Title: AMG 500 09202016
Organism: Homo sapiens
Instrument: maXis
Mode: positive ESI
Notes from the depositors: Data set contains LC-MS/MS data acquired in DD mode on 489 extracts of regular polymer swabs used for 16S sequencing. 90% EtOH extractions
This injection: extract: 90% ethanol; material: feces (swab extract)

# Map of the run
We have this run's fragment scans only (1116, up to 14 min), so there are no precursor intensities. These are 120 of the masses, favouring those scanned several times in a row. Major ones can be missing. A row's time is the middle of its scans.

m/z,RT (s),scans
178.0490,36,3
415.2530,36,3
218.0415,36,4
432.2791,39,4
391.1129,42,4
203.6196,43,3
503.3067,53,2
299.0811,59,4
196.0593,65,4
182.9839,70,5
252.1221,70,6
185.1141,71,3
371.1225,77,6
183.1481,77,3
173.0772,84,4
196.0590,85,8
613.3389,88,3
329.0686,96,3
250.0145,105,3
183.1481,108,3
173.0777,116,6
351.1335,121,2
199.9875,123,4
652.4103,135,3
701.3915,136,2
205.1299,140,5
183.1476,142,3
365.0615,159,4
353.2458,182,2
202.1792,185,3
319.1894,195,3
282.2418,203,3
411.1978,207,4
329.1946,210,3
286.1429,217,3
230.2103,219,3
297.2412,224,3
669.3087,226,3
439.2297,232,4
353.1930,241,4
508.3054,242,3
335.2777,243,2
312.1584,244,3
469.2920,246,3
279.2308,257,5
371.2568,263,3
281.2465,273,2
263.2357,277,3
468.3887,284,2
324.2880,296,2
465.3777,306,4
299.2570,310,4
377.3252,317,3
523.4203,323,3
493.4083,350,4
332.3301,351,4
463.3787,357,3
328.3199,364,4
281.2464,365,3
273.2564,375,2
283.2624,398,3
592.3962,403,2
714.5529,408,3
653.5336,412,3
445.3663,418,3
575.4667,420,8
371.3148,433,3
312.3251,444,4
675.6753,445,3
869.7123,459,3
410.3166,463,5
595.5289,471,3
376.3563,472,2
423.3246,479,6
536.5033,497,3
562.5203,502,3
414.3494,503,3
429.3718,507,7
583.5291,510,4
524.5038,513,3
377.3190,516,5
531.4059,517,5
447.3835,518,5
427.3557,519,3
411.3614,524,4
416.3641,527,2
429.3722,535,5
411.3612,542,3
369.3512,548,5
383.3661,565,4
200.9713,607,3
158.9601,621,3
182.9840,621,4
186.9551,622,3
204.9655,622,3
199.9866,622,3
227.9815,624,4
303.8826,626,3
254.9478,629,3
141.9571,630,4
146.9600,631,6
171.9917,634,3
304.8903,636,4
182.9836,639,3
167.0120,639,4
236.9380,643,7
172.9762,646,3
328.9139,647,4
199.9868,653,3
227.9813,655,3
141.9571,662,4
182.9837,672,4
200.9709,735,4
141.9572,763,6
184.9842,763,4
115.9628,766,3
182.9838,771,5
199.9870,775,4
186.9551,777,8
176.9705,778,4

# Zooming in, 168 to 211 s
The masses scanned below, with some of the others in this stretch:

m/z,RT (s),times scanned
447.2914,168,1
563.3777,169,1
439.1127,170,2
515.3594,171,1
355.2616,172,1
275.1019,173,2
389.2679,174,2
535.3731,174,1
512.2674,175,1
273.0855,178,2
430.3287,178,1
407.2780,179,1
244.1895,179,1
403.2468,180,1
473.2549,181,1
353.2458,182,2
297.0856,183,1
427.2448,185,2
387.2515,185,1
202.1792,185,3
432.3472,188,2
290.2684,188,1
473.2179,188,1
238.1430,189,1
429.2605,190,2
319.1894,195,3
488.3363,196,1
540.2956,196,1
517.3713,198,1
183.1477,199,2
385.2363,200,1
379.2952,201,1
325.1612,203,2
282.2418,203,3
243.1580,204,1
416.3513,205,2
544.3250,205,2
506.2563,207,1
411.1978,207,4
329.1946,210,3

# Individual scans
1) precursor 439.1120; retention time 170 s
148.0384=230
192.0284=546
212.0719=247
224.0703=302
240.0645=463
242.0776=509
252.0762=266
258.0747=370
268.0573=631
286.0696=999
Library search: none. Tentative formulas, best first: C15H24N2O11P+ 0.09.

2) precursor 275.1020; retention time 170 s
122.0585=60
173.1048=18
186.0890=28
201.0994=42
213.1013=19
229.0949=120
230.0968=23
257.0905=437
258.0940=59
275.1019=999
C14H15N2O4+; most likely C14H14N2O4 as [M+H]+. No structure assigned. Likely class: Pyridines and derivatives.
Peaks:
- m/z 275.1019 C14H15N2O4+ (precursor)
- m/z 257.0905 C14H13N2O3+
- m/z 229.0949 C13H13N2O2+
- m/z 213.1013 C13H13N2O+
- m/z 201.0994 C12H13N2O+
- m/z 186.0890 C12H12NO+
- m/z 173.1048 C11H13N2+
- m/z 122.0585 C7H8NO+

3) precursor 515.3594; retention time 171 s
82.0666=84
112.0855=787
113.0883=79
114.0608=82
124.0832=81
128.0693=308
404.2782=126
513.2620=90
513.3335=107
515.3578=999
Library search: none. Formula: undetermined. Fragments with one fitting formula: 112.0855 C5H10N3+.

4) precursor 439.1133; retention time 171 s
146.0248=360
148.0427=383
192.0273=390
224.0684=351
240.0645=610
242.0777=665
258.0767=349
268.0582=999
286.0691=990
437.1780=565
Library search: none. Formula: undetermined.

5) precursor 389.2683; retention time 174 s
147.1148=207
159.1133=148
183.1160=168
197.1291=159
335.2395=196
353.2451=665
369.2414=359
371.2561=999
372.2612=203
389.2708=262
The ion is C24H37O4+.
Ranked candidates:
- CC(CCC(=O)O)C1CCC2C3C(O)C(O)C4CC(O)CCC4(C)C3CC(O)C12C as [M+H-2H2O]+, p=6%
- 3,12-Diketocholanic acid, CC(CCC(=O)O)C1CCC2C3CCC4CC(=O)CCC4(C)C3CC(=O)C12C as [M+H]+, p=4%
- other, p=90%
Peaks:
- m/z 371.2561 C24H35O3+
- m/z 353.2451 C24H33O2+
- m/z 183.1160 C14H15+
- m/z 147.1148 C11H15+

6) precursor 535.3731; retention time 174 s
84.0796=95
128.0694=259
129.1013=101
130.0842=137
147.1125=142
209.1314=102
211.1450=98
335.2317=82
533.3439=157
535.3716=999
C30H51N2O6+; most likely C30H50N2O6 as [M+H]+. No structure assigned.
Ranked candidates for C30H50N2O6 [M+H]+:
- CC(CCC(=O)NC(CCCCN)C(=O)O)C1CCC2C3C(O)CC4CC(=O)CCC4(C)C3CC(O)C12C (in silico), p=12%
- other, p=88%
Peaks:
- m/z 535.3716 C30H51N2O6+ (precursor)
- m/z 335.2317 C19H31N2O3+
- m/z 209.1314 C16H17+
- m/z 147.1125 C6H15N2O2+
- m/z 130.0842 C6H12NO2+
- m/z 129.1013 C6H13N2O+
- m/z 128.0694 C6H10NO2+
- m/z 84.0796 C5H10N+

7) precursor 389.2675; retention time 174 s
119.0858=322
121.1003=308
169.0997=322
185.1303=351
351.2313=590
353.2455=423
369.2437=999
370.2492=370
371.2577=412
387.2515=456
The ion is C24H37O4+.

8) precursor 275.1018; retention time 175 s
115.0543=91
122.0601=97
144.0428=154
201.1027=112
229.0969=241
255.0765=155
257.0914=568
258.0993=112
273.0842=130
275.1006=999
C14H15N2O4+; most likely C14H14N2O4 as [M+H]+. No structure assigned.
Peaks:
- m/z 275.1006 C14H15N2O4+ (precursor)
- m/z 258.0993 C14H14N2O3+•
- m/z 257.0914 C14H13N2O3+
- m/z 229.0969 C13H13N2O2+
- m/z 144.0428 C9H6NO+
- m/z 122.0601 C7H8NO+
- m/z 115.0543 C9H7+

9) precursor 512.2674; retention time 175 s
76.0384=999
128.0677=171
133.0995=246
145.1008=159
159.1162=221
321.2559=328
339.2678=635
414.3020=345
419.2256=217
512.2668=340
Tentative composition C26H42NO7S+. Likely class: Steroids and steroid derivatives.
Ranked candidates:
- CC(CCC(=O)NCC(=O)O)C1CCC2C3CC=C4CC(OS(=O)(=O)O)CCC4(C)C3CCC12C as [M+H]+, p=27%
- CC(CCC(=O)NCC(=O)O)C1CCC2C3C(O)CC4CC(OS(=O)(=O)O)CCC4(C)C3CCC12C as [M+H-H2O]+, p=5%
- other, p=68%
Peaks:
- m/z 512.2668 C26H42NO7S+ (precursor)
- m/z 419.2256 C23H33NO6+•
- m/z 321.2559 C24H33+
- m/z 159.1162 C12H15+
- m/z 145.1008 C11H13+
- m/z 133.0995 C10H13+
- m/z 76.0384 C2H6NO2+

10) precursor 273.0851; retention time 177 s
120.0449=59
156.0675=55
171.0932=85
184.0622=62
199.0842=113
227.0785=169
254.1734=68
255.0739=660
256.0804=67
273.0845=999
C14H13N2O4+; most likely C14H12N2O4 as [M+H]+. No structure assigned.
Peaks:
- m/z 273.0845 C14H13N2O4+ (precursor)
- m/z 255.0739 C14H11N2O3+
- m/z 227.0785 C13H11N2O2+
- m/z 199.0842 C12H11N2O+

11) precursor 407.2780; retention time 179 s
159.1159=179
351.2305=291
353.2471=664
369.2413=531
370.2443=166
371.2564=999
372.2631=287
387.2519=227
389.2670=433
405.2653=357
The ion is C24H39O5+. Likely class: Steroids and steroid derivatives.
Peaks:
- m/z 389.2670 C24H37O4+
- m/z 372.2631 C24H36O3+•
- m/z 371.2564 C24H35O3+
- m/z 353.2471 C24H33O2+
- m/z 159.1159 C12H15+

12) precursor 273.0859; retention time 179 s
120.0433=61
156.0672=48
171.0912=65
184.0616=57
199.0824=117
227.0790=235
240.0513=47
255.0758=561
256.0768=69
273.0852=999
C14H13N2O4+; most likely C14H12N2O4 as [M+H]+. No structure assigned.
Peaks:
- m/z 273.0852 C14H13N2O4+ (precursor)
- m/z 255.0758 C14H11N2O3+
- m/z 227.0790 C13H11N2O2+
- m/z 184.0616 C11H8N2O+•
- m/z 171.0912 C11H11N2+
- m/z 120.0433 C7H6NO+

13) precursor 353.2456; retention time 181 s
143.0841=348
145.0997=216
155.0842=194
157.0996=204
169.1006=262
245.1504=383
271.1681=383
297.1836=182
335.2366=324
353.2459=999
The ion is C24H33O2+. Likely class: Steroids and steroid derivatives.
Peaks:
- m/z 353.2459 C24H33O2+ (precursor)
- m/z 335.2366 C24H31O+
- m/z 297.1836 C20H25O2+
- m/z 271.1681 C18H23O2+
- m/z 245.1504 C16H21O2+
- m/z 169.1006 C13H13+
- m/z 157.0996 C12H13+
- m/z 155.0842 C12H11+
- m/z 145.0997 C11H13+
- m/z 143.0841 C11H11+

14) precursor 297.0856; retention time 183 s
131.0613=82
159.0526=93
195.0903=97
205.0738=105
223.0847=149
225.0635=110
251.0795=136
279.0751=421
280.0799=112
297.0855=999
C16H13N2O4+; most likely C16H12N2O4 as [M+H]+. No structure assigned.
Peaks:
- m/z 297.0855 C16H13N2O4+ (precursor)
- m/z 279.0751 C16H11N2O3+
- m/z 251.0795 C15H11N2O2+
- m/z 225.0635 C13H9N2O2+
- m/z 223.0847 C14H11N2O+
- m/z 205.0738 C14H9N2+
- m/z 195.0903 C13H11N2+

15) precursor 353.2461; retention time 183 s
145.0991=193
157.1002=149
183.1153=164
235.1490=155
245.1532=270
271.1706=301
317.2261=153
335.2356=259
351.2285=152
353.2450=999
The ion is C24H33O2+. Likely class: Steroids and steroid derivatives.
Peaks:
- m/z 353.2450 C24H33O2+ (precursor)
- m/z 335.2356 C24H31O+
- m/z 317.2261 C24H29+
- m/z 245.1532 C16H21O2+
- m/z 183.1153 C14H15+
- m/z 157.1002 C12H13+
- m/z 145.0991 C11H13+

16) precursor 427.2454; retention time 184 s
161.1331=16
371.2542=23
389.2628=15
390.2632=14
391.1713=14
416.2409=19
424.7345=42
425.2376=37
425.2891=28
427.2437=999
Tentative composition C24H36NaO5+. Another ion of the same compound would help confirm this.

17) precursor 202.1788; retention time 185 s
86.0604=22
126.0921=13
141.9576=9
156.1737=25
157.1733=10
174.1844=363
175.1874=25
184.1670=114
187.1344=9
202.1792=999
C11H24NO2+; most likely C11H23NO2 as [M+H]+. No structure assigned.
Ranked candidates for C11H23NO2 [M+H]+:
- CCCCCCCCN(C=O)CCO (in silico), p=18%
- other, p=82%
Peaks:
- m/z 202.1792 C11H24NO2+ (precursor)
- m/z 184.1670 C11H22NO+
- m/z 174.1844 C10H24NO+
- m/z 156.1737 C10H22N+
- m/z 86.0604 C4H8NO+

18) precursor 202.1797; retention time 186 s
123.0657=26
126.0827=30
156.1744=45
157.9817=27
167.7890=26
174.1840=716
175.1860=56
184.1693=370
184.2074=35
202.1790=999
C11H24NO2+; most likely C11H23NO2 as [M+H]+. No structure assigned. A better scan would help confirm this.
Peaks:
- m/z 202.1790 C11H24NO2+ (precursor)
- m/z 184.1693 C11H22NO+
- m/z 174.1840 C10H24NO+
- m/z 156.1744 C10H22N+

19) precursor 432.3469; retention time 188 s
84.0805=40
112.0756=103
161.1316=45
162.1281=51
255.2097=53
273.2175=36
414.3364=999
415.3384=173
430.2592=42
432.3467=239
Tentatively CC1CNC2C(C)C3C(CC4C5CCC6CC(O)CCC6(C)C5CCC43C)OC2(O)C1 or a related isomer (C27H45NO3, [M+H]+).
Ranked candidates for C27H45NO3 [M+H]+:
- CC1CNC2C(C)C3C(CC4C5CCC6CC(O)CCC6(C)C5CCC43C)OC2(O)C1, p=35%
- CC1CNC2(CC1O)OC1CC3C4CCC5CC(O)CCC5(C)C4CCC3(C)C1C2C, p=6%
- Peimine, CC1CCC2N(C1)CC1C3CC4C(CC(O)C5CC(O)CCC54C)C3CCC1C2(C)O, p=3%
- other, p=56%
Peaks:
- m/z 432.3467 C27H46NO3+ (precursor)
- m/z 414.3364 C27H44NO2+
- m/z 255.2097 C19H27+
- m/z 161.1316 C12H17+
- m/z 112.0756 C6H10NO+

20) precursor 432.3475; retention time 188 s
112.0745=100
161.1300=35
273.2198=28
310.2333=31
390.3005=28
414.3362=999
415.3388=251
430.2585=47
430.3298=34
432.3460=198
Tentatively CC1CNC2C(C)C3C(CC4C5CCC6CC(O)CCC6(C)C5CCC43C)OC2(O)C1 or a related isomer (C27H45NO3, [M+H]+). Likely class: Steroids and steroid derivatives.
Ranked candidates for C27H45NO3 [M+H]+:
- CC1CNC2C(C)C3C(CC4C5CCC6CC(O)CCC6(C)C5CCC43C)OC2(O)C1, p=35%
- CC1CNC2(CC1O)OC1CC3C4CCC5CC(O)CCC5(C)C4CCC3(C)C1C2C, p=6%
- Peimine, CC1CCC2N(C1)CC1C3CC4C(CC(O)C5CC(O)CCC54C)C3CCC1C2(C)O, p=3%
- other, p=56%
Peaks:
- m/z 432.3460 C27H46NO3+ (precursor)
- m/z 414.3362 C27H44NO2+
- m/z 112.0745 C6H10NO+

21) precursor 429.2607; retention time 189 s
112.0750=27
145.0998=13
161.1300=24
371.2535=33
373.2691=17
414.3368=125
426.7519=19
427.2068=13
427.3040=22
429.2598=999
Tentative composition C24H38NaO5+. A better scan would help confirm this.

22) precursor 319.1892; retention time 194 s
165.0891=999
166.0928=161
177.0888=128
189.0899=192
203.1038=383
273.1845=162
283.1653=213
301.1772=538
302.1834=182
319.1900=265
C19H27O4+; most likely C19H26O4 as [M+H]+. No structure assigned.
Peaks:
- m/z 319.1900 C19H27O4+ (precursor)
- m/z 301.1772 C19H25O3+
- m/z 283.1653 C19H23O2+
- m/z 273.1845 C18H25O2+
- m/z 203.1038 C13H15O2+
- m/z 189.0899 C12H13O2+
- m/z 177.0888 C11H13O2+
- m/z 165.0891 C10H13O2+

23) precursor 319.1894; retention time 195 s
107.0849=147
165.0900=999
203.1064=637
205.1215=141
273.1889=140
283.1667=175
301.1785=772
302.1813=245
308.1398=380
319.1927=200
The ion is C19H27O4+.
Peaks:
- m/z 301.1785 C19H25O3+
- m/z 283.1667 C19H23O2+
- m/z 205.1215 C13H17O2+
- m/z 203.1064 C13H15O2+
- m/z 165.0900 C10H13O2+
- m/z 107.0849 C8H11+

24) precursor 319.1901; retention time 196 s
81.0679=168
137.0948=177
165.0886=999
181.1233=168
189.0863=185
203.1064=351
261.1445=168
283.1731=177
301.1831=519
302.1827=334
The ion is C19H27O4+. A better scan would help confirm this. Some main peaks are unassigned, so the spectrum may be mixed.

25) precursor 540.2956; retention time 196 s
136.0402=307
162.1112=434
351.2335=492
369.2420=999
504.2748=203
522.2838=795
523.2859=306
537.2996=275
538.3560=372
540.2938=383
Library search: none. Formula: undetermined. Losses from the precursor: H2O to 522.2838, 2 H2O to 504.2748.

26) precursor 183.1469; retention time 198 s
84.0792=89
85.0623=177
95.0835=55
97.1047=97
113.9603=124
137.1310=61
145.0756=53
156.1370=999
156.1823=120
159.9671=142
C10H19N2O+; most likely C10H18N2O as [M+H]+. No structure assigned.
Peaks:
- m/z 156.1370 C9H18NO+
- m/z 84.0792 C5H10N+

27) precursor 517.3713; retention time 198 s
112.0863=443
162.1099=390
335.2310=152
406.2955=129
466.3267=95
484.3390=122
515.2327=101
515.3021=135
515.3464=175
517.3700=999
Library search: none. Formula: undetermined.

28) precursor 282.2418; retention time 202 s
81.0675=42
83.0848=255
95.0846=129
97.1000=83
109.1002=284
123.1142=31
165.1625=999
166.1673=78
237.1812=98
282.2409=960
The ion is C17H32NO2+. Likely class: Carboxylic acids and derivatives.
Peaks:
- m/z 282.2409 C17H32NO2+ (precursor)
- m/z 165.1625 C12H21+
- m/z 109.1002 C8H13+
- m/z 97.1000 C7H13+
- m/z 95.0846 C7H11+
- m/z 83.0848 C6H11+

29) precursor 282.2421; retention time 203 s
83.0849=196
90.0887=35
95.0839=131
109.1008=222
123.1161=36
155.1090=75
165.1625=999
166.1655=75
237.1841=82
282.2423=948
The ion is C17H32NO2+. Likely class: Carboxylic acids and derivatives.
Peaks:
- m/z 282.2423 C17H32NO2+ (precursor)
- m/z 237.1841 C15H25O2+
- m/z 165.1625 C12H21+
- m/z 109.1008 C8H13+
- m/z 95.0839 C7H11+
- m/z 83.0849 C6H11+

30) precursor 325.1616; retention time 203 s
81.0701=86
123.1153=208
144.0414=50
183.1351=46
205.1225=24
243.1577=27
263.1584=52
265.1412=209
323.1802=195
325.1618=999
C15H26NaO6+; most likely C15H26O6 as [M+Na]+. No structure assigned.
Ranked candidates for C15H26O6 [M+Na]+:
- 2,2-bis(acetyloxymethyl)heptyl acetate, CCCCCC(COC(C)=O)(COC(C)=O)COC(C)=O, p=8%
- (3,6-diacetyloxy-2,4-dimethylheptyl) acetate, CC(=O)OCC(C)C(OC(C)=O)C(C)CC(C)OC(C)=O, p=8%
- other, p=84%
Peaks:
- m/z 325.1618 C15H26NaO6+ (precursor)
- m/z 265.1412 C15H21O4+
- m/z 263.1584 C14H24NaO3+
- m/z 243.1577 C13H23O4+
- m/z 183.1351 C9H20NaO2+
- m/z 123.1153 C9H15+
- m/z 81.0701 C6H9+

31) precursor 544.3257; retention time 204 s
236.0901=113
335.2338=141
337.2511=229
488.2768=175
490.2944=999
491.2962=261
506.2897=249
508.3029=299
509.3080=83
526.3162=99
C31H46NO7+; most likely C31H45NO7 as [M+H]+. No structure assigned. Likely class: Steroids and steroid derivatives.
Ranked candidates for C31H45NO7 [M+H]+:
- CC(CCC(=O)Nc1ccc(O)c(C(=O)O)c1)C1CCC2C3C(O)CC4CC(O)CCC4(C)C3CC(O)C12C (in silico), p=12%
- CC(CCC(=O)OCc1ccc([N+](=O)[O-])cc1)C1CCC2C3C(O)CC4CC(O)CCC4(C)C3CC(O)C12C, p=3%
- other, p=85%
Peaks:
- m/z 508.3029 C31H42NO5+
- m/z 490.2944 C31H40NO4+
- m/z 337.2511 C24H33O+
- m/z 335.2338 C24H31O+
- m/z 236.0901 C12H14NO4+

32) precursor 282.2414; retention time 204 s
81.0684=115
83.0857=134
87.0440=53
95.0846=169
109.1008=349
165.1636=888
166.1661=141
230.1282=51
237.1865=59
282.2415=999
The ion is C17H32NO2+.
Peaks:
- m/z 282.2415 C17H32NO2+ (precursor)
- m/z 165.1636 C12H21+
- m/z 109.1008 C8H13+
- m/z 95.0846 C7H11+
- m/z 87.0440 C4H7O2+
- m/z 83.0857 C6H11+
- m/z 81.0684 C6H9+

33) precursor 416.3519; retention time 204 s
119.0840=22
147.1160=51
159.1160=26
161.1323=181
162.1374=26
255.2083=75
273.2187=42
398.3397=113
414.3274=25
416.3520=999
Tentative: Tomatidine (C27H45NO2, [M+H]+), CC1CCC2(NC1)OC1CC3C4CCC5CC(O)CCC5(C)C4CCC3(C)C1C2C, or a close isomer. (Lipids and lipid-like molecules / Steroids and steroid derivatives).
Peaks:
- m/z 416.3520 C27H46NO2+ (precursor)
- m/z 398.3397 C27H44NO+
- m/z 273.2187 C19H29O+
- m/z 255.2083 C19H27+
- m/z 161.1323 C12H17+
- m/z 159.1160 C12H15+
- m/z 147.1160 C11H15+
- m/z 119.0840 C9H11+

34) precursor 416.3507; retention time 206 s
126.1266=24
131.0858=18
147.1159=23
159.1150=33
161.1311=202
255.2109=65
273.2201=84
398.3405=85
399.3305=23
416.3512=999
Tentative: Tomatidine (C27H45NO2, [M+H]+), CC1CCC2(NC1)OC1CC3C4CCC5CC(O)CCC5(C)C4CCC3(C)C1C2C, or a close isomer.
Peaks:
- m/z 416.3512 C27H46NO2+ (precursor)
- m/z 398.3405 C27H44NO+
- m/z 273.2201 C19H29O+
- m/z 161.1311 C12H17+
- m/z 159.1150 C12H15+
- m/z 147.1159 C11H15+
- m/z 126.1266 C8H16N+

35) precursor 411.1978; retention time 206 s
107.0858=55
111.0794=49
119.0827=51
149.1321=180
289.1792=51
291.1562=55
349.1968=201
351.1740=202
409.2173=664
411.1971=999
C19H32NaO8+; most likely C19H32O8 as [M+Na]+. No structure assigned.

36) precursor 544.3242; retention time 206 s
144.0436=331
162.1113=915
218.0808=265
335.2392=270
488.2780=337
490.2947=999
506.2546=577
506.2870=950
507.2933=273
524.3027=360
Tentative composition C31H46NO7+.
Peaks:
- m/z 490.2947 C31H40NO4+
- m/z 335.2392 C17H35O6+
- m/z 218.0808 C12H12NO3+
- m/z 162.1113 C7H16NO3+
- m/z 144.0436 C9H6NO+

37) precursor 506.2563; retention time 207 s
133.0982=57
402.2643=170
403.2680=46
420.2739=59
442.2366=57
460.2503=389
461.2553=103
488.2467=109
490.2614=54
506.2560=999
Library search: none. Formula: undetermined. Losses from the precursor: CH2O2 to 460.2503, CH2O2 + H2O to 442.2366.

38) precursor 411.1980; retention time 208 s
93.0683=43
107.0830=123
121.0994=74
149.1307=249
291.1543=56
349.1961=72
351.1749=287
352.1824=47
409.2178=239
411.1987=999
C19H32NaO8+; most likely C19H32O8 as [M+Na]+. No structure assigned. Likely class: Carboxylic acids and derivatives.
Peaks:
- m/z 411.1987 C19H32NaO8+ (precursor)
- m/z 351.1749 C17H28NaO6+
- m/z 349.1961 C18H30NaO5+
- m/z 291.1543 C15H24NaO4+
- m/z 149.1307 C11H17+
- m/z 121.0994 C9H13+
- m/z 93.0683 C7H9+

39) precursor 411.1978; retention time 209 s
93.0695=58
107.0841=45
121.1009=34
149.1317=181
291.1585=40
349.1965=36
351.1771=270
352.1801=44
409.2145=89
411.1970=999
C19H32NaO8+; most likely C19H32O8 as [M+Na]+. No structure assigned. Likely class: Carboxylic acids and derivatives.
Peaks:
- m/z 411.1970 C19H32NaO8+ (precursor)
- m/z 349.1965 C18H30NaO5+
- m/z 291.1585 C17H23O4+
- m/z 149.1317 C11H17+
- m/z 121.1009 C9H13+
- m/z 107.0841 C8H11+
- m/z 93.0695 C7H9+

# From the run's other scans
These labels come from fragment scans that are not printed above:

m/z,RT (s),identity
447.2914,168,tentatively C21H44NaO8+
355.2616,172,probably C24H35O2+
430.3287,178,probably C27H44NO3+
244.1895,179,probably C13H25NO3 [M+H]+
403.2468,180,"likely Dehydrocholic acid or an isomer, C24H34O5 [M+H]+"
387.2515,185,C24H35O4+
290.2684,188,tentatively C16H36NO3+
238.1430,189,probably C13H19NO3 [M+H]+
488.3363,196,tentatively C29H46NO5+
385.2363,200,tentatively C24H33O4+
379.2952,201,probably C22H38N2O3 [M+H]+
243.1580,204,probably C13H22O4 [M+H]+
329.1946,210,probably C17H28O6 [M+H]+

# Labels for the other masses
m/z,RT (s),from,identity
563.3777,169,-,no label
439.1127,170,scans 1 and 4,no label
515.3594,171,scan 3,no label
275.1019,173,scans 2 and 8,probably C14H14N2O4 [M+H]+
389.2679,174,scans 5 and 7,C24H37O4+
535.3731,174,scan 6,probably C30H50N2O6 [M+H]+
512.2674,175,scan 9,tentatively C26H42NO7S+
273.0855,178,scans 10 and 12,probably C14H12N2O4 [M+H]+
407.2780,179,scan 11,C24H39O5+
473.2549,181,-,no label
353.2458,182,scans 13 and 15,C24H33O2+
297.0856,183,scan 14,probably C16H12N2O4 [M+H]+
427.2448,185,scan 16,tentatively C24H36NaO5+
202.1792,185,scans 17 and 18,probably C11H23NO2 [M+H]+
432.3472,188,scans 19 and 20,"tentatively CC1CNC2C(C)C3C(CC4C5CCC6CC(O)CCC6(C)C5CCC43C)OC2(O)C1 or an isomer, C27H45NO3 [M+H]+"
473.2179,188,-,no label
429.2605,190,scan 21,tentatively C24H38NaO5+
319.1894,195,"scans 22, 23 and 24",probably C19H26O4 [M+H]+
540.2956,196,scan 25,no label
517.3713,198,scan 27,no label
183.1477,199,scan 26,probably C10H18N2O [M+H]+
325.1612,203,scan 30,probably C15H26O6 [M+Na]+
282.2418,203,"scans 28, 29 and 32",C17H32NO2+
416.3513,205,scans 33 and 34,"tentatively Tomatidine or an isomer, C27H45NO2 [M+H]+"
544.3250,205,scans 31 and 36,probably C31H45NO7 [M+H]+
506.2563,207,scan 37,no label
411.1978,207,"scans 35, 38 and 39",probably C19H32O8 [M+Na]+